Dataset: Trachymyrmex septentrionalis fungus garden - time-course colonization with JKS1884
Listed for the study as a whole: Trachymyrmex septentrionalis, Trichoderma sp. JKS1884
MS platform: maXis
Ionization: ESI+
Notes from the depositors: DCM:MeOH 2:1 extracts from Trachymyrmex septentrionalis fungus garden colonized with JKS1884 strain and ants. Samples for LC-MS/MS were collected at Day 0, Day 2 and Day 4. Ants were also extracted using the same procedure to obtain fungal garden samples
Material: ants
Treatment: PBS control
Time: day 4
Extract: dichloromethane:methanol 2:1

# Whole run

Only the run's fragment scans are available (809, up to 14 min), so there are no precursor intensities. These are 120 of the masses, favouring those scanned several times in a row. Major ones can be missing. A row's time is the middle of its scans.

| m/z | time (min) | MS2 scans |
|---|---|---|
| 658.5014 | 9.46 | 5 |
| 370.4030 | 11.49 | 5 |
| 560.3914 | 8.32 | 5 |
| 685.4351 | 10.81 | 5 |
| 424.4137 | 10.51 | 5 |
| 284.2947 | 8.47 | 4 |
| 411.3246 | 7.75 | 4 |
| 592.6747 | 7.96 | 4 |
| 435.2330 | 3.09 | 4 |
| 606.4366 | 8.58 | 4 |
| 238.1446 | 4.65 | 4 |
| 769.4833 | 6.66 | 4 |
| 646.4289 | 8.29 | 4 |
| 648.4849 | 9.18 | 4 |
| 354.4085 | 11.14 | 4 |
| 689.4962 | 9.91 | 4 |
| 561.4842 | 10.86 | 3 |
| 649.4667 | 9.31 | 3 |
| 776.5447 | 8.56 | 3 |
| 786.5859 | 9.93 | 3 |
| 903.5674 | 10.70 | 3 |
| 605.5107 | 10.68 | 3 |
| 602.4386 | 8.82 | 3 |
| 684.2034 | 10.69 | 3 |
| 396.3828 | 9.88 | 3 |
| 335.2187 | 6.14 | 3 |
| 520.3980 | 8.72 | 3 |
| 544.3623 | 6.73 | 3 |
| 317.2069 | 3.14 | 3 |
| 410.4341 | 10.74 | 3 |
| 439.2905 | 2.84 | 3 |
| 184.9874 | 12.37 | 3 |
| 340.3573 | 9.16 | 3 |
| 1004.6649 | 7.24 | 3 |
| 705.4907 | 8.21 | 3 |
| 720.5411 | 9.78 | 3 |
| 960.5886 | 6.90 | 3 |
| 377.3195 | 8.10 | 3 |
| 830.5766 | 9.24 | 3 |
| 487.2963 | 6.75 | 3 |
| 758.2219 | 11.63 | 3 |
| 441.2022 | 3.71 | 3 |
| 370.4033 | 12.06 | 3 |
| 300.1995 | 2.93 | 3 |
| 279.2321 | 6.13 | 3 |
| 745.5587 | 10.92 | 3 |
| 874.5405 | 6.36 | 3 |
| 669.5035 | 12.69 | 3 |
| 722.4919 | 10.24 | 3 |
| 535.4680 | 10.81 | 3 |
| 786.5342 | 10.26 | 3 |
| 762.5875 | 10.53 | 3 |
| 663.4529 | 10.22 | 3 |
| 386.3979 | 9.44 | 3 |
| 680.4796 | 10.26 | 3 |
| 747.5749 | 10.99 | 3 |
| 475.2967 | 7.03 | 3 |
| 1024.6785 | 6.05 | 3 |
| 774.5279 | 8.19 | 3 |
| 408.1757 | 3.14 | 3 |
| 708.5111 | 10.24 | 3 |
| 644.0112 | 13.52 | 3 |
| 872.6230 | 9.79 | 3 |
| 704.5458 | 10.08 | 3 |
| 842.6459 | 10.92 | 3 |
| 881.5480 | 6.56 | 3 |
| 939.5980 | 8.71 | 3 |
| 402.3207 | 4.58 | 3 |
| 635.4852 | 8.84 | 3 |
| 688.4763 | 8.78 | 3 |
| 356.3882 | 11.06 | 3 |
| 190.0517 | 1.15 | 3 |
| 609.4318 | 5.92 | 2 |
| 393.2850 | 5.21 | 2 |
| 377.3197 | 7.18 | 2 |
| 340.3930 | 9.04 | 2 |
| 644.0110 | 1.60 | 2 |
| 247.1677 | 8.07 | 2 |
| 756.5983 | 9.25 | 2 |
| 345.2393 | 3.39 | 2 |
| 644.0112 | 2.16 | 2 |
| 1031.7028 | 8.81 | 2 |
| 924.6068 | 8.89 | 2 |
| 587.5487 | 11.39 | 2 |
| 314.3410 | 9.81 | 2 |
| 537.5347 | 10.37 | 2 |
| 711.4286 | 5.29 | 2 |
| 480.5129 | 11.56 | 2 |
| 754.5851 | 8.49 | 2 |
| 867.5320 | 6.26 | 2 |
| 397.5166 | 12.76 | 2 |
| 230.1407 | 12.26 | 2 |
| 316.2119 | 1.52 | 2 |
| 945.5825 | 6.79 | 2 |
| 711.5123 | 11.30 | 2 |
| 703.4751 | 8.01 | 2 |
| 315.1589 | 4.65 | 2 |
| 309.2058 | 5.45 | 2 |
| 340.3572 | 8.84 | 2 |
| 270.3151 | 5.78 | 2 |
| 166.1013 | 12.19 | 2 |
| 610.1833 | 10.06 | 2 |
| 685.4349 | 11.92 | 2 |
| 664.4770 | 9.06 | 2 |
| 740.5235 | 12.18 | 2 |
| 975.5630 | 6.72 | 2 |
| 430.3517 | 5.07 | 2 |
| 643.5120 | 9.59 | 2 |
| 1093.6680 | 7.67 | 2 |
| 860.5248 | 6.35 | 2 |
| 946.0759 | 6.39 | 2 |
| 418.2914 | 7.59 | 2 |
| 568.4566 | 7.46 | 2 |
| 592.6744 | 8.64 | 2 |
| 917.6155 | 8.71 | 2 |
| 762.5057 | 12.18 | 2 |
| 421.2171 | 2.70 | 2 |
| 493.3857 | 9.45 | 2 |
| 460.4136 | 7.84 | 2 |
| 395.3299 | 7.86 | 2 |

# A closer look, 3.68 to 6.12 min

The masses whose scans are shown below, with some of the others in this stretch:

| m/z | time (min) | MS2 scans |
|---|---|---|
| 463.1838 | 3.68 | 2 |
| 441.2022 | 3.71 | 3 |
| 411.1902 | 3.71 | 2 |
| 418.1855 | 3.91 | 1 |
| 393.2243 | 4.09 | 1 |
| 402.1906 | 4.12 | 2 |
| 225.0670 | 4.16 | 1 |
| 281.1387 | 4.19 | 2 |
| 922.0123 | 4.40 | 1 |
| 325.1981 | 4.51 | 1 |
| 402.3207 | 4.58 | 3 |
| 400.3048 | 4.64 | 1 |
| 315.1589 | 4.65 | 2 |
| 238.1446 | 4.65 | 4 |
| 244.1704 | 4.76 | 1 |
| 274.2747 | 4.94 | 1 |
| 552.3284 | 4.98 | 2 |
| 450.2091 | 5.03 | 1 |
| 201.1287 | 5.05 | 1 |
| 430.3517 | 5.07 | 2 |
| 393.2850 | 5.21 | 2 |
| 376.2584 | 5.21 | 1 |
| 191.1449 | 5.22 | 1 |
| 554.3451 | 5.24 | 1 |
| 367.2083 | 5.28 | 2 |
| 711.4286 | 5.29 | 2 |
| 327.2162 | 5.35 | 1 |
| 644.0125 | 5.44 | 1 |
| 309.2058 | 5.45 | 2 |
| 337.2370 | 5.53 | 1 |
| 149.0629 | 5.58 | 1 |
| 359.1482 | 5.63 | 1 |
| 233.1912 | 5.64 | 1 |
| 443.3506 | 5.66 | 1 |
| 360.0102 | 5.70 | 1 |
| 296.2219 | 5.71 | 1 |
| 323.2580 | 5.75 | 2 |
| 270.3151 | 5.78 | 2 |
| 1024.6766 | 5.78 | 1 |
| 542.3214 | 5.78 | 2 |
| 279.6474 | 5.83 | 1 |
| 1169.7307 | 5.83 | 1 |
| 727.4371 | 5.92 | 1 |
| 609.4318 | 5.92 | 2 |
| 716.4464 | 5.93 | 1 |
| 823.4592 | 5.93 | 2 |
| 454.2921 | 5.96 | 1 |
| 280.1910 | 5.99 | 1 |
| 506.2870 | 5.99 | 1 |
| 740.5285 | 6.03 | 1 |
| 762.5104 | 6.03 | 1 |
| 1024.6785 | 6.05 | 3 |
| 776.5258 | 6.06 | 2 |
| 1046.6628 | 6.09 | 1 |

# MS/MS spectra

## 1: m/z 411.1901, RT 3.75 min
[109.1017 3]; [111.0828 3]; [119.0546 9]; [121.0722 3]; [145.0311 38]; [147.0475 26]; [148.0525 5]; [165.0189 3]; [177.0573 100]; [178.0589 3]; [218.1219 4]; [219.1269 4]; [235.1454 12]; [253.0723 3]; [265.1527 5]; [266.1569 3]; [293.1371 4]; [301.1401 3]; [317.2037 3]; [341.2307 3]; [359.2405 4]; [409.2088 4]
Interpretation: Ion C23H27N2O5+, likely [M+H]+ of C23H26N2O5; structure open. This scan alone may not settle the call.
Candidates for C23H26N2O5 [M+H]+, with the chance of each: COc1cc(C=CC(=O)NCCCCNC(=O)C=Cc2ccc(O)cc2)ccc1O: 13% | not listed: 87%
Peak assignments: 235.1454 = C13H19N2O2+ | 177.0573 = C13H7N+•

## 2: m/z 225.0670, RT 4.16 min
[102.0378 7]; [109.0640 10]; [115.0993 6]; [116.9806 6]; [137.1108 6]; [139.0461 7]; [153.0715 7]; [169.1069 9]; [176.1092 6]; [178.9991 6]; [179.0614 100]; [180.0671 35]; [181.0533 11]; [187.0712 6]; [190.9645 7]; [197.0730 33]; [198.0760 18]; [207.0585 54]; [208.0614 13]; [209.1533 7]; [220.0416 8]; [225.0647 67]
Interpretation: Neutral losses: H2O to 207.0585, CO to 197.0730.

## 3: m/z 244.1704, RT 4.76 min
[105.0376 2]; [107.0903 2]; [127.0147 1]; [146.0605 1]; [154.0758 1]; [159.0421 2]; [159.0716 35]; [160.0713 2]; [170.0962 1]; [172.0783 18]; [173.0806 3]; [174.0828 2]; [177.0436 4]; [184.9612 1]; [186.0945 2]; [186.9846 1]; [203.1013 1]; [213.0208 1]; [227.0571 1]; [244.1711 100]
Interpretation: Ion formula C16H22NO+; adduct and structure open. This scan alone may not settle the call.

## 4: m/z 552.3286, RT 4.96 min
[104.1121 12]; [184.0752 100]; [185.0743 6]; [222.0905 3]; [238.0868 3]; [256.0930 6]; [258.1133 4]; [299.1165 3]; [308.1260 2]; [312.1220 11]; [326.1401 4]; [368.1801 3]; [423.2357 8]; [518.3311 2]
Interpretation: Tentatively the lipid LPC 18:2;O2 (C26H50NO9P, [M+H]+).
Peak assignments: 326.1401 = C12H25NO7P+ | 312.1220 = C11H23NO7P+ | 258.1133 = C15H16NO3+ | 184.0752 = C5H15NO4P+

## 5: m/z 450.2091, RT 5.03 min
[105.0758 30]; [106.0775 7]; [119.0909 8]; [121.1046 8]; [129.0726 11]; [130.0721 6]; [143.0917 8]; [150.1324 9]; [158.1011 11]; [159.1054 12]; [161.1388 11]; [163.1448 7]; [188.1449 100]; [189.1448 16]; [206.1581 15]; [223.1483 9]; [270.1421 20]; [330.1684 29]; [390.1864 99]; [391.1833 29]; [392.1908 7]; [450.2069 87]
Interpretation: By mass alone: 163.1448 C7H19N2O2+.

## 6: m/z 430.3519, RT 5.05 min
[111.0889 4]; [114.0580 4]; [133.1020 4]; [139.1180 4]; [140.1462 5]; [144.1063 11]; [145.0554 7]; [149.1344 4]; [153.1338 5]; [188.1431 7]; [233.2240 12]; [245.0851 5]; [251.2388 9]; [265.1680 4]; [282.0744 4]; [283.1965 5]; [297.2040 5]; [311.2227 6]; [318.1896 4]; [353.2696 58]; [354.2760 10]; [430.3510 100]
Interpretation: Candidate ion formulas, none certain: C24H48NO5+, score 0.31. By mass alone: 133.1020 C10H13+.

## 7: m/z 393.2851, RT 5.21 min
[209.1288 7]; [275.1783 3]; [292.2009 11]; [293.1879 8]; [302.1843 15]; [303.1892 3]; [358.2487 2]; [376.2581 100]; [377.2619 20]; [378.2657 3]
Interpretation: Ion formula C21H37N4O3+; adduct and structure open. This ion alone may not settle the call.

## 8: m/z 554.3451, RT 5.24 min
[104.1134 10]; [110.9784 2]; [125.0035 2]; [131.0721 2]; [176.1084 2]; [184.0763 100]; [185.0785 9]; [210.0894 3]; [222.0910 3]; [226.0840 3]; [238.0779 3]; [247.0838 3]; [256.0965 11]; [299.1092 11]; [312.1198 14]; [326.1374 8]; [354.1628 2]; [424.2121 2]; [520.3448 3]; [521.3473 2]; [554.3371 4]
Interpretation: Ion C26H53NO9P+, likely [M+H]+ of C26H52NO9P; structure open.
Candidates for C26H52NO9P [M+H]+, with the chance of each: CC(=O)OC(COCCCCCCCCCCCCCCCC(=O)O)COP(=O)([O-])OCC[N+](C)(C)C: 24% | CCCCCCCCC1OC1CCCCCCCC(=O)OCC(COP(=O)([O-])OCC[N+](C)(C)C)OO (in silico): 5% | not listed: 71%
Peak assignments: 326.1374 = C12H25NO7P+ | 184.0763 = C12H10NO+

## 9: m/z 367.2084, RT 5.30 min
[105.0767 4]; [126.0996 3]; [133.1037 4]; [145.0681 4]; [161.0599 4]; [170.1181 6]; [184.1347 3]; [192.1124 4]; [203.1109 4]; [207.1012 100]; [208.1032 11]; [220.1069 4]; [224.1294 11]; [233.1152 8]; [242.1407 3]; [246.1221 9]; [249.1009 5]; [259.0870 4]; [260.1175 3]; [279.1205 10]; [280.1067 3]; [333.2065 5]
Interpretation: Tentatively the lipid FA 18:2;O4 (C18H32O6, [M+Na]+). This scan alone may not settle the call.
Peak assignments: 279.1205 = C13H20NaO5+ | 233.1152 = C12H18NaO3+ | 207.1012 = C10H16NaO3+ | 161.0599 = C10H9O2+

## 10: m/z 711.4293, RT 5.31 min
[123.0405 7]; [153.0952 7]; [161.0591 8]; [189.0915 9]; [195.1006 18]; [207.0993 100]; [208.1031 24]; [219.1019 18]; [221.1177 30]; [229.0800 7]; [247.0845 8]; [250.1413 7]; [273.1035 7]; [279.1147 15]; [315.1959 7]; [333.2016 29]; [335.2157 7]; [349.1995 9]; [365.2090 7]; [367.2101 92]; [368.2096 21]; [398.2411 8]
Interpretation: Appears at about the same time as scan 9, and together they fit one molecule, C18H32O6, as [M+Na]+ there and [2M+Na]+ here. That would make the ion C36H64NaO12+.
Peak assignments: 349.1995 = C18H30NaO5+ | 221.1177 = C13H17O3+ | 219.1019 = C13H15O3+ | 207.0993 = C10H16NaO3+ | 195.1006 = C9H16NaO3+ | 189.0915 = C12H13O2+ | 161.0591 = C8H10NaO2+

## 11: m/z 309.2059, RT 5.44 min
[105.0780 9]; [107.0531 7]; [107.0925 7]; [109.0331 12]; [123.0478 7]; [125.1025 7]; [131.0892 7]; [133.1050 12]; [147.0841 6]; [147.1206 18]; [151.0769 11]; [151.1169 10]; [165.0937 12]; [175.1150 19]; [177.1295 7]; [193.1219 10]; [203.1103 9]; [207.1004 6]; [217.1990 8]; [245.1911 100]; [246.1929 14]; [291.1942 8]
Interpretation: Ion formula C18H29O4+; adduct and structure open. This scan alone may not settle the call.
Candidates for C18H28O4 [M+H]+, with the chance of each: CC(C)CC1C(=O)OC2OC3(C)CCC4C(C)CCC1C24O3: 17% | CCCCC1C(=O)OC2OC3(C)CCC4C(C)CCC1C24O3: 14% | 16-B1-PhytoP (LMFA02030004), CCC(O)C=CC1=C(CCCCCCCC(=O)O)C(=O)CC1: 4% | not listed: 65%
Peak assignments: 245.1911 = C17H25O+ | 177.1295 = C12H17O+ | 151.0769 = C9H11O2+

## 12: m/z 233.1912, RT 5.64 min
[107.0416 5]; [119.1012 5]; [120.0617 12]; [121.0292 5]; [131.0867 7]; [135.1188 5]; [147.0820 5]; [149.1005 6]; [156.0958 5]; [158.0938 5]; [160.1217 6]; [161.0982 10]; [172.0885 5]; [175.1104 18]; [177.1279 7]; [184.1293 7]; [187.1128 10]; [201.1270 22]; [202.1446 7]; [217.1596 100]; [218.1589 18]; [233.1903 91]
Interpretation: Best ion formula, uncertain: C16H25O+. This spectrum alone may not be enough to confirm it.
Peak assignments: 233.1903 = precursor | 217.1596 = C15H21O+ | 177.1279 = C12H17O+ | 147.0820 = C10H11O+ | 131.0867 = C10H11+

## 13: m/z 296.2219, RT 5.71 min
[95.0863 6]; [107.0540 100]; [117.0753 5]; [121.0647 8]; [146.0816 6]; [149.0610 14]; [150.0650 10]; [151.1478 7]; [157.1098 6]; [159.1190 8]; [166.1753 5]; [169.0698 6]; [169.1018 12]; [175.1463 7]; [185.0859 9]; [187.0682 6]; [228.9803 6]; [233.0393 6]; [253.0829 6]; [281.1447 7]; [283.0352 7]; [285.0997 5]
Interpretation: Best ion formula, uncertain: C17H30NO3+. Some main peaks are unassigned, so the spectrum may be mixed.

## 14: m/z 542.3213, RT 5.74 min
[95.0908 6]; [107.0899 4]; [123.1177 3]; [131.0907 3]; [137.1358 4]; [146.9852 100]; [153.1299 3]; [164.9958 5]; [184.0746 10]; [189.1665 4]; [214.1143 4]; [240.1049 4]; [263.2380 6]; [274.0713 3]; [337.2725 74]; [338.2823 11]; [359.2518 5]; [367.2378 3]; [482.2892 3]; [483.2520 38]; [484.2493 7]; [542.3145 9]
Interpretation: Ion C26H50NNaO7P+, likely [M+Na]+ of C26H50NO7P; structure open. Likely class: Glycerophospholipids.
Peak assignments: 484.2493 = C22H40NNaO7P+ | 483.2520 = C23H41NaO7P+ | 337.2725 = C19H38NaO3+ | 263.2380 = C18H31O+ | 146.9852 = C4H4O4P+

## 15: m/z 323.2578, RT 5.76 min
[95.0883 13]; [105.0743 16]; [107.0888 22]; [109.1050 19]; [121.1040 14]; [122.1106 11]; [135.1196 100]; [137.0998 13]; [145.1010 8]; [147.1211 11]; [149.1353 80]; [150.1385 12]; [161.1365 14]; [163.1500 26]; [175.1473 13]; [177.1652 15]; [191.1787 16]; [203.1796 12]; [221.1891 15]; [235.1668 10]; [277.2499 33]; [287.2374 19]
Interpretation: Ion formula C20H35O3+; adduct and structure open. This scan alone may not settle the call. Some main peaks are unassigned, so the spectrum may be mixed.

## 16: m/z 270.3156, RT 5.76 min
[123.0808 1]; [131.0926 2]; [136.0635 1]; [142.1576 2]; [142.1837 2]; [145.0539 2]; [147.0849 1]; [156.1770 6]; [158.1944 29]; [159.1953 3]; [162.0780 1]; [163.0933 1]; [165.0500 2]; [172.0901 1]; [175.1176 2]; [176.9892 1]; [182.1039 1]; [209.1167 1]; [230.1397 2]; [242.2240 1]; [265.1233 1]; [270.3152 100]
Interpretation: Ion formula C18H40N+; adduct and structure open. This scan alone may not settle the call.

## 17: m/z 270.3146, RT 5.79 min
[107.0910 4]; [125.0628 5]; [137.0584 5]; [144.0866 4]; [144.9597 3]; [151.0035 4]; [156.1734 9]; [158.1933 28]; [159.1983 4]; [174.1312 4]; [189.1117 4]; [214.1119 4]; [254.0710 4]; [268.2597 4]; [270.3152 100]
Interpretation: Best ion formula, uncertain: C18H40N+.

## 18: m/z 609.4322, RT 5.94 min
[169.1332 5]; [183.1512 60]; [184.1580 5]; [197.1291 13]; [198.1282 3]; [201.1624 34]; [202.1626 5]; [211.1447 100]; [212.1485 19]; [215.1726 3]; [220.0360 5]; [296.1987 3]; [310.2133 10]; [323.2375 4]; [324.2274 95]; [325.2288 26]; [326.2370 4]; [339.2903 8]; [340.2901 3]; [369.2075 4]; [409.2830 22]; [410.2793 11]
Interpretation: Ion C31H57N6O6+, likely [M+H]+ of C31H56N6O6; structure open.
Candidates for C31H56N6O6 [M+H]+, with the chance of each: CCC(C)C(NC(=O)C1CCCN1)C(=O)NC(CC(C)C)C(=O)NC(C)(C)C(=O)N1CCCC1C(=O)NC(CO)C(C)C: 13% | not listed: 87%
Peak assignments: 410.2793 = C20H36N5O4+ | 409.2830 = C21H37N4O4+ | 310.2133 = C16H28N3O3+ | 220.0360 = C9H6N3O4+ | 211.1447 = C11H19N2O2+ | 197.1291 = C10H17N2O2+ | 183.1512 = C10H19N2O+

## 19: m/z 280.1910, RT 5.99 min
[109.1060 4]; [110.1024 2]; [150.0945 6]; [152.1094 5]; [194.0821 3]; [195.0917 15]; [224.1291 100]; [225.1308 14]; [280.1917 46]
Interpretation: Ion C16H26NO3+, likely [M+H]+ of C16H25NO3; structure open. This scan alone may not settle the call.
Candidates for C16H25NO3 [M+H]+, with the chance of each: Axomadol, COc1cccc(C2(O)CC(O)CCC2CN(C)C)c1: 35% | not listed: 65%
Peak assignments: 280.1917 = precursor | 224.1291 = C12H18NO3+

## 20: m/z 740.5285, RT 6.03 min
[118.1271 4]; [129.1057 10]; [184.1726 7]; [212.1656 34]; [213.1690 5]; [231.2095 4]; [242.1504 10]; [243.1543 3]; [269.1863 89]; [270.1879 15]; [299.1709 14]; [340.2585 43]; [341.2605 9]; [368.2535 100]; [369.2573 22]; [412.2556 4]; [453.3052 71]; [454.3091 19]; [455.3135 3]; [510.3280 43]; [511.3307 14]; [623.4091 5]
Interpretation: Tentatively Hypocrin NPDG A, CCCCCCCC(=O)NC(C)(C)C(=O)NCC(=O)NC(C(=O)NC(C)(C)C(=O)NCC(=O)NC(C(=O)NC(CO)CC(C)C)C(C)CC)C(C)C or a related isomer (C37H69N7O8, [M+H]+). Likely class: Polypeptides.
Candidates for C37H69N7O8 [M+H]+, with the chance of each: Hypocrin NPDG A, CCCCCCCC(=O)NC(C)(C)C(=O)NCC(=O)NC(C(=O)NC(C)(C)C(=O)NCC(=O)NC(C(=O)NC(CO)CC(C)C)C(C)CC)C(C)C: 33% | not listed: 67%
Peak assignments: 453.3052 = C18H41N6O7+ | 368.2535 = C14H34N5O6+ | 340.2585 = C13H34N5O5+ | 269.1863 = C14H25N2O3+ | 242.1504 = C11H20N3O3+ | 212.1656 = C12H22NO2+

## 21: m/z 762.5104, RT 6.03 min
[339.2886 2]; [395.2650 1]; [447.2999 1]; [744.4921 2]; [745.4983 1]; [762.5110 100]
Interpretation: Elutes with scan 20, and the two masses fit one molecule, C37H69N7O8, as [M+H]+ there and [M+Na]+ here. Tentatively Hypocrin NPDG A, CCCCCCCC(=O)NC(C)(C)C(=O)NCC(=O)NC(C(=O)NC(C)(C)C(=O)NCC(=O)NC(C(=O)NC(CO)CC(C)C)C(C)CC)C(C)C or a related isomer (C37H69N7O8, [M+Na]+). Likely class: Polypeptides. This ion alone may not settle the call.

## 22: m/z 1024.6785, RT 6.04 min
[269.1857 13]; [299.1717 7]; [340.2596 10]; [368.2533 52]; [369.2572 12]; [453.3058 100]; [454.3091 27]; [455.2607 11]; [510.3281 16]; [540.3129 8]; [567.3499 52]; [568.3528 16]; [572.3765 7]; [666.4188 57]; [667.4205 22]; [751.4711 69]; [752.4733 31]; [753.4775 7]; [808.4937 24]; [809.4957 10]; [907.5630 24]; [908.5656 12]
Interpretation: [M+H]+ of C49H89N11O12; probably Hypocrin NPDG D, CCCCCCCC(=O)NC(C)(C)C(=O)NCC(=O)NC(C(=O)NC(C)(C)C(=O)NCC(=O)NCC(=O)NC(C(=O)NC(C)(C)C(=O)NCC(=O)NC(C(=O)NC(CO)CC(C)C)C(C)C)C(C)C)C(C)C or a near isomer.
Peak assignments: 908.5656 = C42H74N11O11+ | 907.5630 = C43H75N10O11+

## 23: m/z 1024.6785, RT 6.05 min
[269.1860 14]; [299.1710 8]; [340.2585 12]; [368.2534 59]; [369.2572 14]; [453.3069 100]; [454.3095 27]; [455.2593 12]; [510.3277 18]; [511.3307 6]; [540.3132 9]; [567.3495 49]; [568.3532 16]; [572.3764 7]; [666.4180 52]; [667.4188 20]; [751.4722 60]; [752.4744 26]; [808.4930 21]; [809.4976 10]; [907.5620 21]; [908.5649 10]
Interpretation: [M+H]+ of C49H89N11O12; probably Hypocrin NPDG D, CCCCCCCC(=O)NC(C)(C)C(=O)NCC(=O)NC(C(=O)NC(C)(C)C(=O)NCC(=O)NCC(=O)NC(C(=O)NC(C)(C)C(=O)NCC(=O)NC(C(=O)NC(CO)CC(C)C)C(C)C)C(C)C)C(C)C or a near isomer.
Peak assignments: 907.5620 = C43H75N10O11+

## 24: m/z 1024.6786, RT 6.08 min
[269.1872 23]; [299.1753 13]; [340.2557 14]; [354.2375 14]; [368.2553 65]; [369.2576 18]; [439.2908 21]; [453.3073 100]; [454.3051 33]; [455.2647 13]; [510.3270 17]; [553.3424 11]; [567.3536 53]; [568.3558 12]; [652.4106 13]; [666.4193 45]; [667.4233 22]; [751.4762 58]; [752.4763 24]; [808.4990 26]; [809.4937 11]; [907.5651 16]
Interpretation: [M+H]+ of C49H89N11O12; probably Hypocrin NPDG D, CCCCCCCC(=O)NC(C)(C)C(=O)NCC(=O)NC(C(=O)NC(C)(C)C(=O)NCC(=O)NCC(=O)NC(C(=O)NC(C)(C)C(=O)NCC(=O)NC(C(=O)NC(CO)CC(C)C)C(C)C)C(C)C)C(C)C or a near isomer.
Peak assignments: 907.5651 = C43H75N10O11+ | 269.1872 = C14H25N2O3+

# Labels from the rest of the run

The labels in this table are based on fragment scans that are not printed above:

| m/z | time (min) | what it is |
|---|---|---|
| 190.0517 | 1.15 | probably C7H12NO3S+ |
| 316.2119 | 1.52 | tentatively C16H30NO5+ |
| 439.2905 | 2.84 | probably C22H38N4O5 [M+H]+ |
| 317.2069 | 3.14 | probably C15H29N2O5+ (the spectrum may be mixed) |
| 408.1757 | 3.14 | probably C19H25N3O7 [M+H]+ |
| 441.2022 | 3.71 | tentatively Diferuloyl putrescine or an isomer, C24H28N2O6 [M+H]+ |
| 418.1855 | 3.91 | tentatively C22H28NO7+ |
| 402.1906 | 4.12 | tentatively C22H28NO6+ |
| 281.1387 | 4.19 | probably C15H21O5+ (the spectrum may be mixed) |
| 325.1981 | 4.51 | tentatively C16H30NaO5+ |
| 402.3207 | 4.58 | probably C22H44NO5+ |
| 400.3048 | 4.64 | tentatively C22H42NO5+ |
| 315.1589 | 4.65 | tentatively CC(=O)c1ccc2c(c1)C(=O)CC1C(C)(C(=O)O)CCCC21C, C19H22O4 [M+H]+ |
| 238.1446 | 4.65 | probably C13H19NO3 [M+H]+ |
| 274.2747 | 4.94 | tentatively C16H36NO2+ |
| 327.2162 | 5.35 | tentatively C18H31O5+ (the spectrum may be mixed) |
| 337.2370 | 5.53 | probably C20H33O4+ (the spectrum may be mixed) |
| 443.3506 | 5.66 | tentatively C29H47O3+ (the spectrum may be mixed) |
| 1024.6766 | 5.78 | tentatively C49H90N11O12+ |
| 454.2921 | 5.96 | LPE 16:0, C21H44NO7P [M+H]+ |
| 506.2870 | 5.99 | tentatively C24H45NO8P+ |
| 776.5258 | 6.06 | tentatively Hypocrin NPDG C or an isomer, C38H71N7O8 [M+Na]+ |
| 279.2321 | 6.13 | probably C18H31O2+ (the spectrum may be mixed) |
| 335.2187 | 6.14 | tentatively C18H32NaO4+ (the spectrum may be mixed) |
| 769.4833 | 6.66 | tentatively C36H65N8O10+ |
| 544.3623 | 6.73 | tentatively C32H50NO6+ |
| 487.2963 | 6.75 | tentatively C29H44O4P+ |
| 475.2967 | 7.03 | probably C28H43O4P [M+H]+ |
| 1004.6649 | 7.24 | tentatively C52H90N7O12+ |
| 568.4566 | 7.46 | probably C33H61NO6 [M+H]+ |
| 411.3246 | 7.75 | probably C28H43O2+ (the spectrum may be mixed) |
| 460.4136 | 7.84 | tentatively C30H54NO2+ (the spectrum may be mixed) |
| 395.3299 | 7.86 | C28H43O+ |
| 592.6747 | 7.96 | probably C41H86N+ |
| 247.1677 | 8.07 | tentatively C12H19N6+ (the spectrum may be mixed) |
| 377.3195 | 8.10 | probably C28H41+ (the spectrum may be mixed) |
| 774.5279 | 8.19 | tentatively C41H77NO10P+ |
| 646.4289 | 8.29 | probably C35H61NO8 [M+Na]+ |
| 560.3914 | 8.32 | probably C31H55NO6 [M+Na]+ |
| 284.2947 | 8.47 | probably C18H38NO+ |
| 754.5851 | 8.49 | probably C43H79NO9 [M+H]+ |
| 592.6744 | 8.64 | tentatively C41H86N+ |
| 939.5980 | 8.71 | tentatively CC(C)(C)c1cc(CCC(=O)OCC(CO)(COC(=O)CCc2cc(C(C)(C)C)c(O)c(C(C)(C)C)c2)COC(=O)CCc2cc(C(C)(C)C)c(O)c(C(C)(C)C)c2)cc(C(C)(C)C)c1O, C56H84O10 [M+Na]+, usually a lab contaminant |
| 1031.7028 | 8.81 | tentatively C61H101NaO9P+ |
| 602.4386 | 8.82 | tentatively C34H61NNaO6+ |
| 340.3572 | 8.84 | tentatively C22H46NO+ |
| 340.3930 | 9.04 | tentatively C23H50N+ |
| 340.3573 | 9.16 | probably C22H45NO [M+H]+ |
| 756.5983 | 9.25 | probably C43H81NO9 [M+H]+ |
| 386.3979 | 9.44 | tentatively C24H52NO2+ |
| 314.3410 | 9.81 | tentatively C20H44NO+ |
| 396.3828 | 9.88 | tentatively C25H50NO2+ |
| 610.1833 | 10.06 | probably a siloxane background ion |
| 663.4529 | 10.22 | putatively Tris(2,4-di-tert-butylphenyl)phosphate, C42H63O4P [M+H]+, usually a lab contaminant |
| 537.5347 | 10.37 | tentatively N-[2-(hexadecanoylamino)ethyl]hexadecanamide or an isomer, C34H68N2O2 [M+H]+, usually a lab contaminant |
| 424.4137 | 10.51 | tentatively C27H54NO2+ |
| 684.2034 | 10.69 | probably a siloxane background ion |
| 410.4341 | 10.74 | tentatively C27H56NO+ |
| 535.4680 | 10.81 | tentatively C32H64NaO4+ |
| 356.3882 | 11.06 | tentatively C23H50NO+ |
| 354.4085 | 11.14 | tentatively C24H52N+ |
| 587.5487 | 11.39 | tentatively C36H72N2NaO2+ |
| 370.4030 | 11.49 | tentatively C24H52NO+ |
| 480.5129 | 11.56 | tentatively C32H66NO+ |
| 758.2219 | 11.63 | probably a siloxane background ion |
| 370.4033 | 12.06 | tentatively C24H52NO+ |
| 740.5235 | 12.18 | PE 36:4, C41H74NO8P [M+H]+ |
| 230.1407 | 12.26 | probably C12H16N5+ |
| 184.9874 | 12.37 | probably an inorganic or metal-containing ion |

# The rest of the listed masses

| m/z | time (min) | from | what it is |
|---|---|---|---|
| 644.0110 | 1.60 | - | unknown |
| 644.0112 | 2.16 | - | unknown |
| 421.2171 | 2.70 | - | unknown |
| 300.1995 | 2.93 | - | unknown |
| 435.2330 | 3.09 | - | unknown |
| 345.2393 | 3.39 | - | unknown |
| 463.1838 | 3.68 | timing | probably [M+Na]+ of the molecule that gives 441.2022 (tentatively Diferuloyl putrescine or an isomer) |
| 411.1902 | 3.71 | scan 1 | probably C23H26N2O5 [M+H]+ |
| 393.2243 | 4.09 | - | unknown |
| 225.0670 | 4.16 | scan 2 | unknown |
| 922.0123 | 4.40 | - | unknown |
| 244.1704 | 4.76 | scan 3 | probably C16H22NO+ |
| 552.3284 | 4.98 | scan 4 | tentatively LPC 18:2;O2, C26H50NO9P [M+H]+ |
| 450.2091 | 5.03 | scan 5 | unknown |
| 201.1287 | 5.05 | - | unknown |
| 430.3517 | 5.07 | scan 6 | unknown |
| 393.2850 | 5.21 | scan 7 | probably C21H37N4O3+ |
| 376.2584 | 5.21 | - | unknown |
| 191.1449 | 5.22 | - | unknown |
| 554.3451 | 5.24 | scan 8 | probably C26H52NO9P [M+H]+ |
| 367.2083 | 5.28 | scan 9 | tentatively FA 18:2;O4, C18H32O6 [M+Na]+ |
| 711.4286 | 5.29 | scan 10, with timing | probably [2M+Na]+ of the molecule that gives 367.2083 (tentatively FA 18:2;O4) |
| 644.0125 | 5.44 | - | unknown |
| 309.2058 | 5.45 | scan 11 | probably C18H29O4+ |
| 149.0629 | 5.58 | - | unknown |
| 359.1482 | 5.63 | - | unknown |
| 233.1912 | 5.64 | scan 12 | tentatively C16H25O+ |
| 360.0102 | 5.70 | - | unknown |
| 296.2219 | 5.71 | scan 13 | tentatively C17H30NO3+ (the spectrum may be mixed) |
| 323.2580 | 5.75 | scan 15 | probably C20H35O3+ (the spectrum may be mixed) |
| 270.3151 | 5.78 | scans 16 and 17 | probably C18H40N+ |
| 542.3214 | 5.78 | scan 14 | probably C26H50NO7P [M+Na]+ |
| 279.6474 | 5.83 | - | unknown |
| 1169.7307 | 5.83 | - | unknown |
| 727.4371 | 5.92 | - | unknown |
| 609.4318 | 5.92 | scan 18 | probably C31H56N6O6 [M+H]+ |
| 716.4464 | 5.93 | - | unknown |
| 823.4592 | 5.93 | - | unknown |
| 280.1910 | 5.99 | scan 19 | probably C16H25NO3 [M+H]+ |
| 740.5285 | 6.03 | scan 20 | tentatively Hypocrin NPDG A or an isomer, C37H69N7O8 [M+H]+ |
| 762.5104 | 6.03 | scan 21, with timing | probably [M+Na]+ of the molecule that gives 740.5285 (tentatively Hypocrin NPDG A or an isomer) |
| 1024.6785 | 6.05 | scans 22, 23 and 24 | likely Hypocrin NPDG D or an isomer, C49H89N11O12 [M+H]+ |
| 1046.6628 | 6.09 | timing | probably [M+Na]+ of the molecule that gives 1024.6785 (likely Hypocrin NPDG D or an isomer) |
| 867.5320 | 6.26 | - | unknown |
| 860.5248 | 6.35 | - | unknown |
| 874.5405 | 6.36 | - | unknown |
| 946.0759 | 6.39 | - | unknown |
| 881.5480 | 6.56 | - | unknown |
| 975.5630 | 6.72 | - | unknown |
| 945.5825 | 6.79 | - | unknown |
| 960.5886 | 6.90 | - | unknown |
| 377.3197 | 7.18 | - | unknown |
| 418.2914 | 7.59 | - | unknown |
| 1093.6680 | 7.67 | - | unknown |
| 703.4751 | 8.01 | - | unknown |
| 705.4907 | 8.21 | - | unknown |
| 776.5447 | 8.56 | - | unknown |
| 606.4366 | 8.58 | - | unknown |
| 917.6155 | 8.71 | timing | probably [M+H]+ of the molecule that gives 939.5980 (C56H84O10), usually a lab contaminant |
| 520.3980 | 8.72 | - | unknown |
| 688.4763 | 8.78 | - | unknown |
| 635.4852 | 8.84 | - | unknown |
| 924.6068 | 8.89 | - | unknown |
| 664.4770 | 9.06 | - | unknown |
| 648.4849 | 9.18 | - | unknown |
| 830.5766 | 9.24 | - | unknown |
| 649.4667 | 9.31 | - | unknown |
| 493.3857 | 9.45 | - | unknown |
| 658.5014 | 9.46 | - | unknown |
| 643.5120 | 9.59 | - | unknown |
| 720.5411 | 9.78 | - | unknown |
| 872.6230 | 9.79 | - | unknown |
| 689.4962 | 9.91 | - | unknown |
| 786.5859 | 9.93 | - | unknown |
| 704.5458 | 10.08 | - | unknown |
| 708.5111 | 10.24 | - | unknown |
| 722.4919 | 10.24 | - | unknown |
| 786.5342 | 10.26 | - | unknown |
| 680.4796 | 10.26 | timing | probably [M+NH4]+ of the molecule that gives 663.4529 (putatively Tris(2,4-di-tert-butylphenyl)phosphate), usually a lab contaminant |
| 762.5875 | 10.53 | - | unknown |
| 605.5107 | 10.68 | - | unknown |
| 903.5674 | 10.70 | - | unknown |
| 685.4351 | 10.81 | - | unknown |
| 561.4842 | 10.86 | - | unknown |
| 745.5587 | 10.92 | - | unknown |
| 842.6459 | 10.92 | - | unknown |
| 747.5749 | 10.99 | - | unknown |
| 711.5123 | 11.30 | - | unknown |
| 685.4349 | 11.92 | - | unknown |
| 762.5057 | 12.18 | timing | probably [M+Na]+ of the molecule that gives 740.5235 (PE 36:4) |
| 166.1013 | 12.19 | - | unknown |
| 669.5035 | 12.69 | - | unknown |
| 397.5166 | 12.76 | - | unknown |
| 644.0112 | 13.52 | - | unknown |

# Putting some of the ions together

- At 3.71 min, 2 masses probably come from one molecule, tentatively Diferuloyl putrescine or an isomer (C24H28N2O6): 441.2022 [M+H]+ and 463.1838 [M+Na]+.
- At 5.28 min, 2 masses probably come from one molecule, tentatively FA 18:2;O4 (C18H32O6): 367.2083 [M+Na]+ and 711.4286 [2M+Na]+.
- At 6.03 min, 2 masses probably come from one molecule, tentatively Hypocrin NPDG A or an isomer (C37H69N7O8): 740.5285 [M+H]+ and 762.5104 [M+Na]+.
- At 6.05 min, 2 masses probably come from one molecule, likely Hypocrin NPDG D or an isomer (C49H89N11O12): 1024.6785 [M+H]+ and 1046.6628 [M+Na]+.
- At 8.71 min, 2 masses probably come from one molecule, tentatively CC(C)(C)c1cc(CCC(=O)OCC(CO)(COC(=O)CCc2cc(C(C)(C)C)c(O)c(C(C)(C)C)c2)COC(=O)CCc2cc(C(C)(C)C)c(O)c(C(C)(C)C)c2)cc(C(C)(C)C)c1O (C56H84O10), usually a lab contaminant: 939.5980 [M+Na]+ and 917.6155 [M+H]+.
- At 10.22 min, 2 masses probably come from one molecule, putatively Tris(2,4-di-tert-butylphenyl)phosphate (C42H63O4P), usually a lab contaminant: 663.4529 [M+H]+ and 680.4796 [M+NH4]+.
- At 12.18 min, 2 masses probably come from one molecule, PE 36:4 (C41H74NO8P): 740.5235 [M+H]+ and 762.5057 [M+Na]+.